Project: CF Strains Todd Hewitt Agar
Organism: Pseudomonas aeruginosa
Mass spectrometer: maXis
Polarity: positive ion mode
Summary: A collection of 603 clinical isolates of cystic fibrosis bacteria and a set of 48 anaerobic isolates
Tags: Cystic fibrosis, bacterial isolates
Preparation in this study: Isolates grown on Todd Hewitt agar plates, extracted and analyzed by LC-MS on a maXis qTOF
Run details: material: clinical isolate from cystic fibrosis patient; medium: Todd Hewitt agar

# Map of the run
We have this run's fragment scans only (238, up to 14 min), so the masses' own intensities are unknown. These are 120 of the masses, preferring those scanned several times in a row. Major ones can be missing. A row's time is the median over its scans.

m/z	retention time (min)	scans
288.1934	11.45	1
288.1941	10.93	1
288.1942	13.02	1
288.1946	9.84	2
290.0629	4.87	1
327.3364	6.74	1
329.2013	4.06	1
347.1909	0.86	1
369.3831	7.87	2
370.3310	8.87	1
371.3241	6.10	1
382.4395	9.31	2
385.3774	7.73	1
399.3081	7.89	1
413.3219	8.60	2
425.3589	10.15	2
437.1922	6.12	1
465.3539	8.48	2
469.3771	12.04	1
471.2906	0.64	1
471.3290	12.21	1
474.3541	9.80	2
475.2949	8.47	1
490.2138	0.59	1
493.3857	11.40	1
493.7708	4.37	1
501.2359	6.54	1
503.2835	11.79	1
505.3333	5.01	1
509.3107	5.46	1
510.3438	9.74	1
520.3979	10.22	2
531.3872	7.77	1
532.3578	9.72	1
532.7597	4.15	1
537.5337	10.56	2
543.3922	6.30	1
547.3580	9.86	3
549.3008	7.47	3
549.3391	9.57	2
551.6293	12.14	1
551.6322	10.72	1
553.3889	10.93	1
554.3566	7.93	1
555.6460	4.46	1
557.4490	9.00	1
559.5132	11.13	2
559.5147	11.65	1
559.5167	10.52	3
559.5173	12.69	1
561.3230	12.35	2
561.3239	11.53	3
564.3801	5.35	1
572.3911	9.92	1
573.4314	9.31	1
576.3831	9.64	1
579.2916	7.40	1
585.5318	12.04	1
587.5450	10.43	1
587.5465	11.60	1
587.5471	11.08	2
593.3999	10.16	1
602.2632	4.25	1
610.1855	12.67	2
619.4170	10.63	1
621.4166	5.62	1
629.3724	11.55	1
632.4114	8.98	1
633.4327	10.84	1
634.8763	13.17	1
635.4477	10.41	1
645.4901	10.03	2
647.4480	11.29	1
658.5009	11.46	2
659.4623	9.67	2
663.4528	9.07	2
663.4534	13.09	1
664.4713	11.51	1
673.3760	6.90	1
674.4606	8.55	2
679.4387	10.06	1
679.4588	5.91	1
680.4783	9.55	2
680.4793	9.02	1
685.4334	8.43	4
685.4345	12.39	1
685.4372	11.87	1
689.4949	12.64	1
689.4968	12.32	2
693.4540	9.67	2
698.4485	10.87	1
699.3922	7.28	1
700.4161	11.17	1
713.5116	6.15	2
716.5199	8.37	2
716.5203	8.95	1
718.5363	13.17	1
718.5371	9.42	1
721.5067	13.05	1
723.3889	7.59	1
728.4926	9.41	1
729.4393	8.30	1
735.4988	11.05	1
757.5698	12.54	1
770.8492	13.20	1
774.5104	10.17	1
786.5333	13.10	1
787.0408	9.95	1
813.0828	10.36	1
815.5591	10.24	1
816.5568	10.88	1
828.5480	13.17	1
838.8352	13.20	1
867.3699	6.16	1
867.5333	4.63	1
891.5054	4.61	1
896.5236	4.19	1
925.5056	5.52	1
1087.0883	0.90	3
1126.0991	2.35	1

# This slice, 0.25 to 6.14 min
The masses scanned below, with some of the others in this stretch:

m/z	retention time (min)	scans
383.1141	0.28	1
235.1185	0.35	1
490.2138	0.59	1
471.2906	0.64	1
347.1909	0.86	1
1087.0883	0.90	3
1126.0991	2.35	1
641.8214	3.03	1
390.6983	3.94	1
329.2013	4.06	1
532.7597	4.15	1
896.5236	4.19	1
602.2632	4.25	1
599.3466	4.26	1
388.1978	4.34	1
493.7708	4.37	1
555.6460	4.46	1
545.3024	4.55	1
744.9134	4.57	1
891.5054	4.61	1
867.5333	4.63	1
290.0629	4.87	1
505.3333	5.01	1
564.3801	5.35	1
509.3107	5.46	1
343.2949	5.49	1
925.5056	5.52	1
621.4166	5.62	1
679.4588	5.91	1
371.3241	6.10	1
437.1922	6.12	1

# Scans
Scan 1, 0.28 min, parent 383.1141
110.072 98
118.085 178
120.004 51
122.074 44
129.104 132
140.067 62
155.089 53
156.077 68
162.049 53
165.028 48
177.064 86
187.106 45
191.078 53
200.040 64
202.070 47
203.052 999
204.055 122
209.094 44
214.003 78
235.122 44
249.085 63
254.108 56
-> Neutral losses: C6H12O6 to 203.052. Low-mass fragments fit 118.085 C5H12NO2+.

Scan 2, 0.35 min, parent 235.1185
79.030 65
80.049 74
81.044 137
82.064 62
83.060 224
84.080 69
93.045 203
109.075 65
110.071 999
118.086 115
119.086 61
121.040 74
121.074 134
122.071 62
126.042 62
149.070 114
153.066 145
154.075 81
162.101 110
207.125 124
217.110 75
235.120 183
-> [M+H]+ of C11H14N4O2, probably Cyclo(his-pro), O=C1C(Cc2cnc[nH]2)N=C(O)C2CCCN12. Class: Carboxylic acids and derivatives.
Peak formulas, by exact mass: 79.030 C4H3N2+ (loss of C7H12N2O2) | 80.049 C5H6N+ (loss of C6H9N3O2) | 81.044 C4H5N2+ (loss of C7H10N2O2) | 82.064 C5H8N+ (loss of C6H7N3O2) | 83.060 C4H7N2+ (loss of C7H8N2O2) | 84.080 C5H10N+ (loss of C6H5N3O2) | 93.045 C5H5N2+ (loss of C6H10N2O2) | 109.075 C6H9N2+ (loss of C5H6N2O2) | 110.071 C5H8N3+ histidine immonium | 118.086 C5H12NO2+ (loss of C6H3N3) | 119.086 C9H11+ (loss of C2H4N4O2) | 121.040 C6H5N2O+ (loss of C5H10N2O) | 122.071 C6H8N3+ (loss of C5H7NO2) | 149.070 C8H9N2O+ (loss of C3H6N2O) | 153.066 C7H9N2O2+ (loss of C4H6N2) | 162.101 C9H12N3+ (loss of C2H3NO2) | 235.120 C11H15N4O2+ precursor
Ranked candidates for C11H14N4O2 [M+H]+: Cyclo(his-pro), O=C1C(Cc2cnc[nH]2)N=C(O)C2CCCN12: 0.75 | not listed: 0.25

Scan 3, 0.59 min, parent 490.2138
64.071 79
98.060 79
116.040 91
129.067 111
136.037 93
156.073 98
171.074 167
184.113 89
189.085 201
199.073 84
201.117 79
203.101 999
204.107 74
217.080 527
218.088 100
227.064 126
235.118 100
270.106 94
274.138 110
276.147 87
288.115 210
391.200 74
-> Unassigned.

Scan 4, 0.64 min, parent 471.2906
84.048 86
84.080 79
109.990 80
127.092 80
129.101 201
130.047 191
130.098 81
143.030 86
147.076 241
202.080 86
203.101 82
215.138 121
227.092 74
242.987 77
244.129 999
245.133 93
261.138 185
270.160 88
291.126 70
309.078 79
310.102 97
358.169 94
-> Ion formula probably C21H39N6O6+. This scan alone may not settle the call.
Peak formulas, by exact mass: 84.080 C5H10N+ | 129.101 C6H13N2O+ | 147.076 C5H11N2O3+ | 203.101 C8H15N2O4+ | 215.138 C10H19N2O3+ | 244.129 C10H18N3O4+ | 358.169 C14H24N5O6+ (loss of C7H15N)

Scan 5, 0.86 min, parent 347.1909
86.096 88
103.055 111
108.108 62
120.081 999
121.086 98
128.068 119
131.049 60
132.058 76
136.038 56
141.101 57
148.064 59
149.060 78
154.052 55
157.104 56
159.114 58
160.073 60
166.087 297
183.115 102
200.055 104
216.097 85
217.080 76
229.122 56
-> Ion formula probably C14H27N4O6+. The call may need more than this one scan.
Peak formulas, by exact mass: 86.096 C5H12N+ | 103.055 C8H7+ | 120.081 C8H10N+ | 131.049 C9H7O+ | 136.038 C7H6NO2+ | 141.101 C7H13N2O+ | 149.060 C9H9O2+ | 159.114 C7H15N2O2+ (loss of C7H12N2O4) | 166.087 C9H12NO2+ (loss of C5H15N3O4) | 200.055 C8H10NO5+ (loss of C6H17N3O) | 216.097 C8H14N3O4+ (loss of C6H13NO2) | 217.080 C8H13N2O5+ (loss of C6H14N2O)
Ranked candidates for C14H26N4O6 [M+H]+: Ile-Asn-Thr, CCC(C)C(N)C(=O)NC(CC(N)=O)C(=O)NC(C(=O)O)C(C)O: 0.21 | not listed: 0.79

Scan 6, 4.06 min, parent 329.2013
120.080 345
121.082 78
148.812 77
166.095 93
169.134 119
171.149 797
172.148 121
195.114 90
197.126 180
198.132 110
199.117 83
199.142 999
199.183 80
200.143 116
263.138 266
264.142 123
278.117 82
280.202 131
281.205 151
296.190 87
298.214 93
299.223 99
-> Candidate ion formulas, none certain: C15H29N4O2S+ 0.09. Low-mass fragments fit 120.080 C8H10N+.

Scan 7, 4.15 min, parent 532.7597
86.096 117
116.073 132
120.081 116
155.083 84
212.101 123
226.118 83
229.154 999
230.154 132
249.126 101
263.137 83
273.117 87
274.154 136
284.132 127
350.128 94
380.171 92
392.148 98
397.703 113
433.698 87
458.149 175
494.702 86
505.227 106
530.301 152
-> Low-mass fragments fit 120.081 C8H10N+, 86.096 C5H12N+.

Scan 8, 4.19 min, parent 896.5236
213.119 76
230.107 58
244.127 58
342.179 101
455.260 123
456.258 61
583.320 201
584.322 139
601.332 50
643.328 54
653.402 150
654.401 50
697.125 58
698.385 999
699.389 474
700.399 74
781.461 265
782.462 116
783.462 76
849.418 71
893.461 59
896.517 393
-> Ion formula probably C45H70N9O10+.
Peak formulas, by exact mass: 783.462 C41H63N6O9+ (loss of C4H7N3O) | 896.517 C45H70N9O10+ precursor

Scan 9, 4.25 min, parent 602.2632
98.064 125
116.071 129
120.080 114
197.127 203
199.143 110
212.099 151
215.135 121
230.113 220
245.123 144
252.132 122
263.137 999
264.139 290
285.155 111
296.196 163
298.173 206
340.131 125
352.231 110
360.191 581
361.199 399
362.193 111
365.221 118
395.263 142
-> C29H40N5O7S+; most likely C29H39N5O7S as [M+H]+. No structure assigned. This scan alone may not settle the call.
Peak formulas, by exact mass: 116.071 C5H10NO2+ | 120.080 C8H10N+ | 197.127 C10H17N2O2+ | 199.143 C10H19N2O2+ | 230.113 C9H16N3O4+ | 245.123 C9H17N4O4+ | 252.132 C12H18N3O3+ | 263.137 C14H19N2O3+ | 285.155 C12H21N4O4+ | 296.196 C15H26N3O3+ | 340.131 C15H22N3O4S+
Ranked candidates for C29H39N5O7S [M+H]+: CSCCC(NC(=O)C1CCC(=O)N1)C(=O)N1CCCC1C(=O)NC(Cc1ccccc1)C(=O)N1CCCC1C(=O)O (in silico): 0.12 | not listed: 0.88

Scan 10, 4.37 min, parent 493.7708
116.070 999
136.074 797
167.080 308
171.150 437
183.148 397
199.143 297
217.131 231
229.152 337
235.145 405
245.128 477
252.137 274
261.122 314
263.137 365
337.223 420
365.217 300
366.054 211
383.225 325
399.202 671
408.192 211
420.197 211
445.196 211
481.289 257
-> Low-mass fragments fit 171.150 C9H19N2O+, 116.070 C5H10NO2+.

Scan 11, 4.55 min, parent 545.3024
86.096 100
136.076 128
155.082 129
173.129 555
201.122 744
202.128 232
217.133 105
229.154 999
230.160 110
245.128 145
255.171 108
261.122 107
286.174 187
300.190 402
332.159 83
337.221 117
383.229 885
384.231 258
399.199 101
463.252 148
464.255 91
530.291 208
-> Low-mass fragments fit 136.076 C8H10NO+, 86.096 C5H12N+.

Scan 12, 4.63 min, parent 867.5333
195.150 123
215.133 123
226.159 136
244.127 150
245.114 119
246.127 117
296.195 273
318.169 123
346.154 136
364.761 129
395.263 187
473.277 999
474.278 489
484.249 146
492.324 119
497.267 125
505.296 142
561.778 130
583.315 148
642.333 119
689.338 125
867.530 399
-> C45H71N8O9+; most likely C45H70N8O9 as [M+H]+. No structure assigned. This scan alone may not settle the call.
Peak formulas, by exact mass: 195.150 C11H19N2O+ | 226.159 C16H20N+ | 246.127 C18H16N+ | 296.195 C15H26N3O3+ | 642.333 C34H48N3O9+ | 867.530 C45H71N8O9+ precursor

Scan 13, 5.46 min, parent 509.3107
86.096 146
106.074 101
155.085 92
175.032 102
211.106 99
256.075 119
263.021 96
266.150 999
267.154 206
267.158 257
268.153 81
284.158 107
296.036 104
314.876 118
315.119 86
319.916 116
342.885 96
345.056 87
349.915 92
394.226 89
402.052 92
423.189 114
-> Ion formula probably C32H42N2NaO2+. This scan alone may not settle the call.
Peak formulas, by exact mass: 86.096 C5H12N+ | 155.085 C12H11+ | 256.075 C18H10NO+ | 266.150 C16H21NNaO+

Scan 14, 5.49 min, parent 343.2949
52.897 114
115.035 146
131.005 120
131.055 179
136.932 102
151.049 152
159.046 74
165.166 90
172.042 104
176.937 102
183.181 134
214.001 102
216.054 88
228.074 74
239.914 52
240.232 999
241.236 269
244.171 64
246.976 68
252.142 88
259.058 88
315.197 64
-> Composition C19H39N2O3+; not identified further. Some main peaks are unassigned, so the spectrum may be mixed.

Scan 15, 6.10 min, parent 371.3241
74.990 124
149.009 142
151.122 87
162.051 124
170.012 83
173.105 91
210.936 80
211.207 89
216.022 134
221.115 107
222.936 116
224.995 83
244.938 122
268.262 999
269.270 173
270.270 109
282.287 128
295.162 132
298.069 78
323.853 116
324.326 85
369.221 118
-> Composition C21H43N2O3+; not identified further. This scan alone may not settle the call. Some main peaks are unassigned, so the spectrum may be mixed.

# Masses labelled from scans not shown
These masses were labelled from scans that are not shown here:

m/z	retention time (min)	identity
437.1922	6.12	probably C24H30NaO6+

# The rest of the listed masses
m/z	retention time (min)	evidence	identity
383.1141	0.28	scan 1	unassigned
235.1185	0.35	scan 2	likely Cyclo(his-pro), C11H14N4O2 [M+H]+
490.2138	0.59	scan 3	unassigned
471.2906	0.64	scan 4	tentatively C21H39N6O6+
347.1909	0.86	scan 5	tentatively C14H27N4O6+
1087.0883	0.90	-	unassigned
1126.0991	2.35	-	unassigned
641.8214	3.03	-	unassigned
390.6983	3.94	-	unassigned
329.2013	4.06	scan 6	unassigned
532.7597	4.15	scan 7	unassigned
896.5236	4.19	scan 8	tentatively C45H70N9O10+
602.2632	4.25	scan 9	probably C29H39N5O7S [M+H]+
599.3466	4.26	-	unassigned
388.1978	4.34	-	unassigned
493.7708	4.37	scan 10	unassigned
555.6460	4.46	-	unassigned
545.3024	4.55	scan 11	unassigned
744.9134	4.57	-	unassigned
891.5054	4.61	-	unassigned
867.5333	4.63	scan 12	probably C45H70N8O9 [M+H]+
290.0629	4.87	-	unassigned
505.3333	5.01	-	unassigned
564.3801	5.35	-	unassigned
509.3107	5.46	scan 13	tentatively C32H42N2NaO2+
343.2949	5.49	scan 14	probably C19H39N2O3+ (the spectrum may be mixed)
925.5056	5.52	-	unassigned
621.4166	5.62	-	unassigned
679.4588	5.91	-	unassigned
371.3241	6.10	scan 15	probably C21H43N2O3+ (the spectrum may be mixed)